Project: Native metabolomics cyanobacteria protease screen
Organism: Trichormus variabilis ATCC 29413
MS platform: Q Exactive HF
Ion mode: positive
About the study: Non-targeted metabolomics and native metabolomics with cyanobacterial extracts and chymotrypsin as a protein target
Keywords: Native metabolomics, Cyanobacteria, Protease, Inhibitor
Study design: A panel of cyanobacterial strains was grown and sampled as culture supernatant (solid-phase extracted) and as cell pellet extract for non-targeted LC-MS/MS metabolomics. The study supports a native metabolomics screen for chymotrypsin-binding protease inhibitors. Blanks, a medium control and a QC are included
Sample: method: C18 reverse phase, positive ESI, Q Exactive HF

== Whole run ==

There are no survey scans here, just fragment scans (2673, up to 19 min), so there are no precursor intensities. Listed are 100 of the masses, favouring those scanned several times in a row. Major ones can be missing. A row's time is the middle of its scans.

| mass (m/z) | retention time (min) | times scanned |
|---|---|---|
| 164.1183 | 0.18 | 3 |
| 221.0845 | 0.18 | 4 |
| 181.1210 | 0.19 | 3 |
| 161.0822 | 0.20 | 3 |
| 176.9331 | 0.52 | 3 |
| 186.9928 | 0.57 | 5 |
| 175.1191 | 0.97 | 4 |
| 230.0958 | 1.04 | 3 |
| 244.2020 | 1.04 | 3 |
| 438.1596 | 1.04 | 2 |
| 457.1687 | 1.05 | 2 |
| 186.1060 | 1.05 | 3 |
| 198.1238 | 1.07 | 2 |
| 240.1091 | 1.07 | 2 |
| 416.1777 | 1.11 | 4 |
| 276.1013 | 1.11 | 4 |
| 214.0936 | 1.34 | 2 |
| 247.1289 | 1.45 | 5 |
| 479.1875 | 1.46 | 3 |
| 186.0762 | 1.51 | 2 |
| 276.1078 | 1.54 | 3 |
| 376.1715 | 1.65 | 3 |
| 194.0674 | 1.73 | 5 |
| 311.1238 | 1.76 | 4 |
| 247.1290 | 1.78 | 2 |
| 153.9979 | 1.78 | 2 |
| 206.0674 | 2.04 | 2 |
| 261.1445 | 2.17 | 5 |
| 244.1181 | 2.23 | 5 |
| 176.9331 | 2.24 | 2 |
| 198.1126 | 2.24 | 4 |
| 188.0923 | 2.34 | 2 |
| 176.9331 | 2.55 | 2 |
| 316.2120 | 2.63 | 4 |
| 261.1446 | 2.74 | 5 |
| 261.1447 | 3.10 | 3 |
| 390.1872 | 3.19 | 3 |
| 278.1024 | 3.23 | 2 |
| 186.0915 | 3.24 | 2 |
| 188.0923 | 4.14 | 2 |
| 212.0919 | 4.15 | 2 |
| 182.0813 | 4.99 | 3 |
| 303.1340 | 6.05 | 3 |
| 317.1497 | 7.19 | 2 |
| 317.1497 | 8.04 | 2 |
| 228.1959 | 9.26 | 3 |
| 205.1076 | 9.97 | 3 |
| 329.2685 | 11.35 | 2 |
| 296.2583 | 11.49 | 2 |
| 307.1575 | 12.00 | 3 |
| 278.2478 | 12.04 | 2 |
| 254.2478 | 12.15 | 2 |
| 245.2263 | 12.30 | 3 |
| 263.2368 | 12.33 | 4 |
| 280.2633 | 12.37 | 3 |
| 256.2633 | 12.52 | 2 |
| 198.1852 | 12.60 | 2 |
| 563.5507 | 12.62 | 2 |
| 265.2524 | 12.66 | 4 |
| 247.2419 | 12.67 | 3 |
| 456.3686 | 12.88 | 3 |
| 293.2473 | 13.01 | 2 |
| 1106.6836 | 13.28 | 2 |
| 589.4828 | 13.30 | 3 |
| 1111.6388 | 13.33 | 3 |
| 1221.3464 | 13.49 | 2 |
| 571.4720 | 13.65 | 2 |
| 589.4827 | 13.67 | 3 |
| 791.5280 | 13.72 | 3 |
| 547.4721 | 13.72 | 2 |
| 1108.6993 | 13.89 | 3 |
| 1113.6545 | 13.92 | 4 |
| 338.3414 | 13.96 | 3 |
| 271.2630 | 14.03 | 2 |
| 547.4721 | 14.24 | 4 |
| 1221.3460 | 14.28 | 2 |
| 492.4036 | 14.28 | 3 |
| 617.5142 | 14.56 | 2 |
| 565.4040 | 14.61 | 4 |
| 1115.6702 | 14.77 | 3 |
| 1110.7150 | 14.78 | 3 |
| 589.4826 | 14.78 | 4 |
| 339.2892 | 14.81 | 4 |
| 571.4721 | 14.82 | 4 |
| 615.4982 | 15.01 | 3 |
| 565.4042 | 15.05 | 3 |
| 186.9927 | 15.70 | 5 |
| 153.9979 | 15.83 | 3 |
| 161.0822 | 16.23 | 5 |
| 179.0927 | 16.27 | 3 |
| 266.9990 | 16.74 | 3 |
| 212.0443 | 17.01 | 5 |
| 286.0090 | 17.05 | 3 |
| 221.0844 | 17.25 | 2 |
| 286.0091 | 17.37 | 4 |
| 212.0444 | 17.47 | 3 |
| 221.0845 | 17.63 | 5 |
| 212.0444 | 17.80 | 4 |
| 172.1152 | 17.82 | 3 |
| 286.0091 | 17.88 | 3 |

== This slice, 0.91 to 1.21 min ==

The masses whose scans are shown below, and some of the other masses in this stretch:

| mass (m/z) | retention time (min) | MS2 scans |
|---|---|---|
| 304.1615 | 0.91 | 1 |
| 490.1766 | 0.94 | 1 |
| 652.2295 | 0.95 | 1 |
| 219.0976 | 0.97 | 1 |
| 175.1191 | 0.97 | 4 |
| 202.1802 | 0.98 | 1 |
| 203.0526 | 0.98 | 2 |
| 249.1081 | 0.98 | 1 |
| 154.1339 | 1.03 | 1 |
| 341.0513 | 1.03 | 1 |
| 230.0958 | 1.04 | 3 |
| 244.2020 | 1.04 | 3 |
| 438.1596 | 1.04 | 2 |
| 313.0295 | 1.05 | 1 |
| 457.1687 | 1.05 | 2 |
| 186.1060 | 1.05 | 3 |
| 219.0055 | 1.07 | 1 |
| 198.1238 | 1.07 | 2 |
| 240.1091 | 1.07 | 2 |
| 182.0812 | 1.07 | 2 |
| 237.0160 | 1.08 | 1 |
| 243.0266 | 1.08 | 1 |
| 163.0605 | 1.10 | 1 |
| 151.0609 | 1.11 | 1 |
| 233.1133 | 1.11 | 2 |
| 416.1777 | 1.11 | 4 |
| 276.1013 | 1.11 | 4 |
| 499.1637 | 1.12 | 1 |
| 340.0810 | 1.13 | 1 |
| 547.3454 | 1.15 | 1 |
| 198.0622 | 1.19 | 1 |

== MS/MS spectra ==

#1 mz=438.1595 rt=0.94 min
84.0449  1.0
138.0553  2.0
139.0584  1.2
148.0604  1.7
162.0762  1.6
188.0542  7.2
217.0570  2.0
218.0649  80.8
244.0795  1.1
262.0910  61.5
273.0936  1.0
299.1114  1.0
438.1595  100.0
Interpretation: Likely formula C16H25N5O8 ([M+Na]+, ion C16H25N5NaO8+). Class: Pteridines and derivatives. This ion alone may not settle the call.

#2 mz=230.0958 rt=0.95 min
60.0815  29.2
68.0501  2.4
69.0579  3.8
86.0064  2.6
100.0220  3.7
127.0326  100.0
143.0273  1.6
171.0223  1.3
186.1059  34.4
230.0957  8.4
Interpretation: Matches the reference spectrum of Ergothioneine. Formula C9H15N3O2S, ion [M+H]+, structure C[N+](C)(C)C(Cc1c[nH]c(=S)[nH]1)C(=O)[O-]. Class: Organic acids and derivatives > Carboxylic acids and derivatives.
Fragment ions: 60.0815 C3H10N+ protonated trimethylamine; 68.0501 C4H6N+; 86.0064 C3H4NS+; 100.0220 C4H6NS+; 127.0326 C5H7N2S+; 143.0273 C5H7N2OS+ loss of C4H9NO; 171.0223 C6H7N2O2S+ loss of C3H9N; 186.1059 C8H16N3S+ loss of CO2; 230.0957 C9H16N3O2S+ precursor

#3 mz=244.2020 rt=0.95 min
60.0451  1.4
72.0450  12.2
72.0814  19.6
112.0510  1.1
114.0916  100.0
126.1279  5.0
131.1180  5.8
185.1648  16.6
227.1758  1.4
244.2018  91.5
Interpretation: Ion formula C12H26N3O2+; adduct and structure open. Class: Carboxylic acids and derivatives.
Fragment ions: 72.0450 C3H6NO+; 72.0814 C4H10N+; 114.0916 C6H12NO+; 126.1279 C8H16N+; 131.1180 C6H15N2O+; 185.1648 C10H21N2O+ loss of C2H5NO; 244.2018 C12H26N3O2+ precursor

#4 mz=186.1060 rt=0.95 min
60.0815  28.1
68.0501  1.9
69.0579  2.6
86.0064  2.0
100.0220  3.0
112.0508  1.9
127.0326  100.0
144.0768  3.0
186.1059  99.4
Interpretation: Ion formula C8H16N3S+; adduct and structure open. May be an in-source fragment.
Fragment ions: 60.0815 C3H10N+; 127.0326 C5H7N2S+ loss of C3H9N; 186.1059 C8H16N3S+ precursor

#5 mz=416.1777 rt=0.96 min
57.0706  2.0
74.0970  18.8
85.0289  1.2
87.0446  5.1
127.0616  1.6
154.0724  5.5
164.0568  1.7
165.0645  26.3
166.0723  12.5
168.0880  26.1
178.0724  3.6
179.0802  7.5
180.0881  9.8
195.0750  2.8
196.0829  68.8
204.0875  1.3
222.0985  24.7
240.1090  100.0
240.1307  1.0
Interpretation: Appears at about the same time as scan 1, and together they fit one molecule, C16H25N5O8, as [M+Na]+ there and [M+H]+ here. That would make the ion C16H26N5O8+.
Fragment ions: 74.0970 C4H12N+; 87.0446 C4H7O2+

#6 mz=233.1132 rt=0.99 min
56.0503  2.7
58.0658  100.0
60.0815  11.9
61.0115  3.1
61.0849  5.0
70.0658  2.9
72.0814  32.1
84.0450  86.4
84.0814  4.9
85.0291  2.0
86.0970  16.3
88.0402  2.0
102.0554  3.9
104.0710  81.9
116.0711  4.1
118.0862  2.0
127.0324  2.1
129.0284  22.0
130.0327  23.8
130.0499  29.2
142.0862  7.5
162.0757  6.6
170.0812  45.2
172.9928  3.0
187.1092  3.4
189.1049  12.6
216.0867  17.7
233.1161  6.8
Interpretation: Likely gamma-Glutamyl-2-aminobutyric acid, CCC(NC(=O)CCC(N)C(=O)O)C(=O)O (C9H16N2O5, [M+H]+). Class: Carboxylic acids and derivatives.
Ranked candidates for C9H16N2O5 [M+H]+: gamma-Glutamyl-2-aminobutyric acid, CCC(NC(=O)CCC(N)C(=O)O)C(=O)O 0.80; none of these 0.20
Fragment ions: 58.0658 C3H8N+; 60.0815 C3H10N+; 72.0814 C4H10N+; 84.0450 C4H6NO+; 84.0814 C5H10N+; 86.0970 C5H12N+; 104.0710 C4H10NO2+; 116.0711 C5H10NO2+; 130.0499 C5H8NO3+; 142.0862 C7H12NO2+ loss of C2H5NO3; 162.0757 C6H12NO4+ loss of C3H5NO; 170.0812 C8H12NO3+ loss of CH5NO2; 216.0867 C9H14NO5+ loss of NH3; 233.1161 C9H17N2O5+ precursor

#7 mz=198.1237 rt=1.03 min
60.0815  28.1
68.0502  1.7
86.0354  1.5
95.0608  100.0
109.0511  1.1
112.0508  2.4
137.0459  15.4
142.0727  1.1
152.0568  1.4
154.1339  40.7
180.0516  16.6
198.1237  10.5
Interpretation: [M+H]+ of C9H15N3O2; best candidate, uncertain: Hercynine, C[N+](C)(C)C(Cc1cnc[nH]1)C(=O)[O-]. Class: Carboxylic acids and derivatives.
Ranked candidates for C9H15N3O2 [M+H]+: Hercynine, C[N+](C)(C)C(Cc1cnc[nH]1)C(=O)[O-] 0.69; none of these 0.31
Fragment ions: 60.0815 C3H10N+; 95.0608 C5H7N2+; 154.1339 C8H16N3+ loss of CO2; 198.1237 C9H16N3O2+ precursor

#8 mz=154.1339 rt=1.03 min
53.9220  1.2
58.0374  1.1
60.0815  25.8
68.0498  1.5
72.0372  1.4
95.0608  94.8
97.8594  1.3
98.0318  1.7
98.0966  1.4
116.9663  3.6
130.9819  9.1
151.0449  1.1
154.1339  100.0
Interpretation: Ion formula C8H16N3+; adduct and structure open. May be an in-source fragment.
Fragment ions: 60.0815 C3H10N+ loss of C5H6N2; 95.0608 C5H7N2+ loss of C3H9N; 154.1339 C8H16N3+ precursor

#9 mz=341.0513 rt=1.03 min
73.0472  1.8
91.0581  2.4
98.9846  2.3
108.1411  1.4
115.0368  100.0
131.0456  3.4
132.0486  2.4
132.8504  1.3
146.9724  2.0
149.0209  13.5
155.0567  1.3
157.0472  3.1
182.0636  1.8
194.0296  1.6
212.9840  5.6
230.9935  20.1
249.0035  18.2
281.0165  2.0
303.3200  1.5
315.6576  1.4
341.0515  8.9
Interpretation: Tentatively O=S(=O)(O)CC1OC(OCC(O)CO)C(O)C(O)C1O or a related isomer (C9H18O10S, [M+Na]+). Class: Glycerolipids.
Fragment ions: 115.0368 C3H8NaO3+; 341.0515 C9H18NaO10S+ precursor

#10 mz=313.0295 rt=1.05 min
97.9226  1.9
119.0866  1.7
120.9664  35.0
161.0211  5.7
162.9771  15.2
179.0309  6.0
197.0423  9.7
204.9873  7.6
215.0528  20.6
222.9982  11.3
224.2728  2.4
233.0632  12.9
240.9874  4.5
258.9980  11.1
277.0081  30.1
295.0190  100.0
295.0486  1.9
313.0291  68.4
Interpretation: Likely formula C7H15O10P ([M+Na]+, ion C7H15NaO10P+). Class: Organooxygen compounds.
Ranked candidates for C7H15O10P [M+Na]+: Sedoheptulose 7-phosphate, O=C(CO)C(O)C(O)C(O)C(O)COP(=O)(O)O 0.35; O=P(O)(O)OCC1OC(O)(CO)C(O)C(O)C1O 0.10; O=P(O)(O)OC1C(O)OC(C(O)CO)C(O)C1O 0.04; none of these 0.51
Fragment ions: 162.9771 C2H5NaO5P+; 204.9873 C4H7NaO6P+; 215.0528 C7H12NaO6+ loss of H3PO4; 222.9982 C4H9NaO7P+ loss of C3H6O3; 233.0632 C7H14NaO7+ loss of HPO3; 295.0190 C7H13NaO9P+ loss of H2O; 313.0291 C7H15NaO10P+ precursor

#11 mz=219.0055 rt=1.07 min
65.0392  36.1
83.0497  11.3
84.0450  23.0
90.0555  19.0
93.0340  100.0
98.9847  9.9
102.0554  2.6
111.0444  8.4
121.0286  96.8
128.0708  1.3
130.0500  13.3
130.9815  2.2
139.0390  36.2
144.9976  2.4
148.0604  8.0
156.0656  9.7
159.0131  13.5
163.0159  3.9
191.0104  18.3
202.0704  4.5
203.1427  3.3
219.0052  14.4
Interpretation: Tentative composition C7H8O6P+.
Fragment ions: 65.0392 C5H5+; 83.0497 C5H7O+; 93.0340 C6H5O+; 98.9847 H4O4P+; 111.0444 C6H7O2+; 121.0286 C7H5O2+ loss of H3PO4; 139.0390 C7H7O3+ loss of HPO3; 191.0104 C6H8O5P+ loss of CO; 219.0052 C7H8O6P+ precursor

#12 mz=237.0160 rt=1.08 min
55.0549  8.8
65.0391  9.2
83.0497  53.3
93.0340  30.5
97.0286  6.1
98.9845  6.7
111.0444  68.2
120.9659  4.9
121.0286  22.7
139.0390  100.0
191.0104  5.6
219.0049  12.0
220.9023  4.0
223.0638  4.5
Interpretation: Likely formula C7H9O7P ([M+H]+, ion C7H10O7P+).
Fragment ions: 55.0549 C4H7+; 65.0391 C5H5+; 83.0497 C5H7O+; 93.0340 C6H5O+; 97.0286 C5H5O2+; 98.9845 H4O4P+; 111.0444 C6H7O2+; 121.0286 C7H5O2+; 139.0390 C7H7O3+ loss of H3PO4; 191.0104 C6H8O5P+ loss of CH2O2

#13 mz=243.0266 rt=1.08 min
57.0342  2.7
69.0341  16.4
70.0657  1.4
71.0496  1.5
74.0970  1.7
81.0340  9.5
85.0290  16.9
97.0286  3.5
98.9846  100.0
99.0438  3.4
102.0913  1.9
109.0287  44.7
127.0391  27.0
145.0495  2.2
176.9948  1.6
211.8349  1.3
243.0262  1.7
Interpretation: Ion formula C6H12O8P+; adduct and structure open. Class: Organooxygen compounds.
Fragment ions: 69.0341 C4H5O+; 81.0340 C5H5O+; 85.0290 C4H5O2+; 98.9846 H4O4P+; 109.0287 C6H5O2+; 127.0391 C6H7O3+; 243.0262 C6H12O8P+ precursor

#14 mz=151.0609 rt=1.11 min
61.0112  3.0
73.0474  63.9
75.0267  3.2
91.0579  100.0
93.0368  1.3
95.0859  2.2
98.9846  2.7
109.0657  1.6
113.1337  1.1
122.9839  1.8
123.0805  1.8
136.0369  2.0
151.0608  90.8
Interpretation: Tentative composition C6H15S2+.
Ranked candidates for C6H15S2 [M]+: CC[S+](CC)CCS (in silico) 0.20; none of these 0.80
Fragment ions: 91.0579 C4H11S+ loss of C2H4S; 151.0608 C6H15S2+ precursor

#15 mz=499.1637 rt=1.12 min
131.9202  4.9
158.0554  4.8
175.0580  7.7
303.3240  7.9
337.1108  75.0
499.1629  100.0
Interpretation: Tentative formulas, best first: C17H32NaO15+ 0.25. Mass differences fit C6H10O5 to 337.1108, C12H20O10 to 175.0580.

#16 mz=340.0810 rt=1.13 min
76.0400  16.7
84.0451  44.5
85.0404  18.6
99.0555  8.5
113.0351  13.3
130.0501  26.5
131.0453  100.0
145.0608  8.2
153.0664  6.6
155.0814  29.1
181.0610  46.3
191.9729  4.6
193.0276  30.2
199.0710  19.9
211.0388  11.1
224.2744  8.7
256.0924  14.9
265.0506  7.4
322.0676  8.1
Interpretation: Likely NC(CCC(=O)NC(CS(=O)O)C(=O)NCC(=O)O)C(=O)O or a close isomer (C10H17N3O8S, [M+H]+). Class: Carboxylic acids and derivatives.
Fragment ions: 76.0400 C2H6NO2+; 84.0451 C4H6NO+; 85.0404 C3H5N2O+; 99.0555 C4H7N2O+; 113.0351 C4H5N2O2+; 130.0501 C5H8NO3+; 131.0453 C4H7N2O3+; 145.0608 C5H9N2O3+; 153.0664 C7H9N2O2+; 155.0814 C7H11N2O2+; 181.0610 C8H9N2O3+; 193.0276 C5H9N2O4S+; 199.0710 C8H11N2O4+; 211.0388 C5H11N2O5S+; 265.0506 C8H13N2O6S+ loss of C2H5NO2

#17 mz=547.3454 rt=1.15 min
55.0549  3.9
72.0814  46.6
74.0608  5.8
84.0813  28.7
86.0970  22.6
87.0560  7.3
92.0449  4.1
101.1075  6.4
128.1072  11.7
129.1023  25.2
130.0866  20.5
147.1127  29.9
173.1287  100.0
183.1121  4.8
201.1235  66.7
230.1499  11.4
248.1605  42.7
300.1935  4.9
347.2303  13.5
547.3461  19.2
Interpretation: Likely formula C24H46N6O8 ([M+H]+, ion C24H47N6O8+). Class: Carboxylic acids and derivatives.
Fragment ions: 72.0814 C4H10N+; 74.0608 C3H8NO+; 84.0813 C5H10N+; 86.0970 C5H12N+; 87.0560 C3H7N2O+; 101.1075 C5H13N2+; 128.1072 C7H14NO+; 129.1023 C6H13N2O+; 130.0866 C6H12NO2+; 147.1127 C6H15N2O2+; 173.1287 C8H17N2O2+; 201.1235 C9H17N2O3+; 230.1499 C10H20N3O3+; 248.1605 C10H22N3O4+; 300.1935 C14H26N3O4+; 347.2303 C15H31N4O5+; 547.3461 C24H47N6O8+ precursor

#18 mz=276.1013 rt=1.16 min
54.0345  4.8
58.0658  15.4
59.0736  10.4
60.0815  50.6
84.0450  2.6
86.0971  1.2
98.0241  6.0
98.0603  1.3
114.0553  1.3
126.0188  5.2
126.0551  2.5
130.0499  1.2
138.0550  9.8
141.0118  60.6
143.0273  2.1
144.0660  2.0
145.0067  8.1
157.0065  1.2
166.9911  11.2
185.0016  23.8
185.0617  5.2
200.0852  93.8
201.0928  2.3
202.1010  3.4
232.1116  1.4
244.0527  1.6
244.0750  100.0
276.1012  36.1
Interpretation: Tentative formulas, best first: C10H18N3O4S+ 0.64. Top candidate: [M+H]+ of C10H17N3O4S. Assuming C10H18N3O4S+: fragments: 244.0750 C9H14N3O3S+, 200.0852 C8H14N3OS+, 145.0067 C4H5N2O2S+, 141.0118 C5H5N2OS+, 138.0550 C7H8NO2+, 126.0188 C5H4NO3+, 98.0241 C4H4NO2+, 60.0815 C3H10N+, 58.0658 C3H8N+, 54.0345 C3H4N+. Mass differences fit CH4O to 244.0750.

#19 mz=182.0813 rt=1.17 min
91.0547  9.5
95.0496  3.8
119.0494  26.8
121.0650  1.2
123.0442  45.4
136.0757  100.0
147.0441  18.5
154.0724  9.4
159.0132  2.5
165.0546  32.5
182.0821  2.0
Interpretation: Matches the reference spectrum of Tyrosine. Formula C9H11NO3, ion [M+H]+, structure NC(Cc1ccc(O)cc1)C(=O)O. No standard was run, so an isomer is possible. Class: Carboxylic acids and derivatives.
Fragment ions: 91.0547 C7H7+ loss of C2H5NO3; 95.0496 C6H7O+ loss of C3H5NO2; 119.0494 C8H7O+ loss of CH5NO2; 123.0442 C7H7O2+ loss of C2H5NO; 136.0757 C8H10NO+ loss of CH2O2; 147.0441 C9H7O2+ loss of H2O + NH3; 165.0546 C9H9O3+ loss of NH3; 182.0821 C9H12NO3+ precursor

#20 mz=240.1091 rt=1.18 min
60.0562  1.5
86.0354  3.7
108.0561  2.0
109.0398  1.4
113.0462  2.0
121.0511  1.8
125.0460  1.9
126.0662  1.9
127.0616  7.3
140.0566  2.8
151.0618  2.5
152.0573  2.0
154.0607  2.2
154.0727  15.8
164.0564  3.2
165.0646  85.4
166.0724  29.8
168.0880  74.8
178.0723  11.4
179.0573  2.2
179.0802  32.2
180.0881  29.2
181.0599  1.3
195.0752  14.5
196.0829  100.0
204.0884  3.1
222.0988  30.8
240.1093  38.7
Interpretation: [M+H]+, C9H13N5O3, CC(O)C(O)C1=Nc2c([nH]c(N)nc2=O)NC1, Dihydrobiopterin [level 2] Isomers are not excluded. (Organoheterocyclic compounds / Pteridines and derivatives).
Fragment ions: 126.0662 C5H8N3O+; 127.0616 C4H7N4O+; 152.0573 C5H6N5O+ loss of C4H8O2; 154.0607 C6H8N3O2+ loss of C3H6N2O; 154.0727 C5H8N5O+ loss of C4H6O2; 164.0564 C6H6N5O+ loss of C3H8O2; 165.0646 C6H7N5O+•; 166.0724 C6H8N5O+ loss of C3H6O2; 168.0880 C6H10N5O+ loss of C3H4O2; 178.0723 C7H8N5O+ loss of C2H6O2; 179.0573 C7H7N4O2+ loss of C2H7NO; 179.0802 C7H9N5O+•; 180.0881 C7H10N5O+ loss of C2H4O2; 195.0752 C7H9N5O2+•; 196.0829 C7H10N5O2+ loss of C2H4O; 204.0884 C9H10N5O+ loss of 2 H2O; 222.0988 C9H12N5O2+ loss of H2O; 240.1093 C9H14N5O3+ precursor

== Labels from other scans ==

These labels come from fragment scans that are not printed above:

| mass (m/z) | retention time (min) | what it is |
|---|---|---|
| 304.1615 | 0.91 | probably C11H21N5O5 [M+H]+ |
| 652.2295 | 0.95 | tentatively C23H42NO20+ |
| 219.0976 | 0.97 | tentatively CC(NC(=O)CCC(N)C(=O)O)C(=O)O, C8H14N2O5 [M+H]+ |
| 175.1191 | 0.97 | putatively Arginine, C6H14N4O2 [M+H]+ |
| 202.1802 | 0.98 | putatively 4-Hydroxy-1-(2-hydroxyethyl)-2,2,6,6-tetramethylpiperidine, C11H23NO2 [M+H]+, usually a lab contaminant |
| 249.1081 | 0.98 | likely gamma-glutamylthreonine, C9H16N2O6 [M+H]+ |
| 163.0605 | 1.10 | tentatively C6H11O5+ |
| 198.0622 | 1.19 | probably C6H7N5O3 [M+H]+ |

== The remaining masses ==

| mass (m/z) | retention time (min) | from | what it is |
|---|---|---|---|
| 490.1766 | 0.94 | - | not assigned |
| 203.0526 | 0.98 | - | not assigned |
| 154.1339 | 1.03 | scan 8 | C8H16N3+ |
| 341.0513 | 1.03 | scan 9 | tentatively O=S(=O)(O)CC1OC(OCC(O)CO)C(O)C(O)C1O or an isomer, C9H18O10S [M+Na]+ |
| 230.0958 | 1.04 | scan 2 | putatively Ergothioneine, C9H15N3O2S [M+H]+ |
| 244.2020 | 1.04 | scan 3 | C12H26N3O2+ |
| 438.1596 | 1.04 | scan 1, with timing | probably [M+Na]+ of the molecule that gives 416.1777 (C16H25N5O8) |
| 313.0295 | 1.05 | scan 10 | probably C7H15O10P [M+Na]+ |
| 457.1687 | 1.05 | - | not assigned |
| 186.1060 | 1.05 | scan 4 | C8H16N3S+ |
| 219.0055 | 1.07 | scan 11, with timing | probably [M+H-H2O]+ of the molecule that gives 237.0160 (C7H9O7P) |
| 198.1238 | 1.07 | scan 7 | tentatively Hercynine, C9H15N3O2 [M+H]+ |
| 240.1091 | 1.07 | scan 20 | putatively Dihydrobiopterin, C9H13N5O3 [M+H]+ |
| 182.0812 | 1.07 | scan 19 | putatively Tyrosine, C9H11NO3 [M+H]+ |
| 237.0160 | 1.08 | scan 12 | probably C7H9O7P [M+H]+ |
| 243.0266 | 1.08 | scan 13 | C6H12O8P+ |
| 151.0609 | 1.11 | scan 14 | tentatively C6H15S2+ |
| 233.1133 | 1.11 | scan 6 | likely gamma-Glutamyl-2-aminobutyric acid, C9H16N2O5 [M+H]+ |
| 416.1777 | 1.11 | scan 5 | probably C16H25N5O8 [M+H]+ |
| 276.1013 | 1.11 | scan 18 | not assigned |
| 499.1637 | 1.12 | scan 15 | not assigned |
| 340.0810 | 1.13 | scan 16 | likely NC(CCC(=O)NC(CS(=O)O)C(=O)NCC(=O)O)C(=O)O or an isomer, C10H17N3O8S [M+H]+ |
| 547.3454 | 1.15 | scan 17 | probably C24H46N6O8 [M+H]+ |

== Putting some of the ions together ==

- At 1.08 min, 2 masses probably come from one molecule, C7H9O7P: 237.0160 [M+H]+ and 219.0055 [M+H-H2O]+.
- At 1.11 min, 2 masses probably come from one molecule, C16H25N5O8: 416.1777 [M+H]+ and 438.1596 [M+Na]+.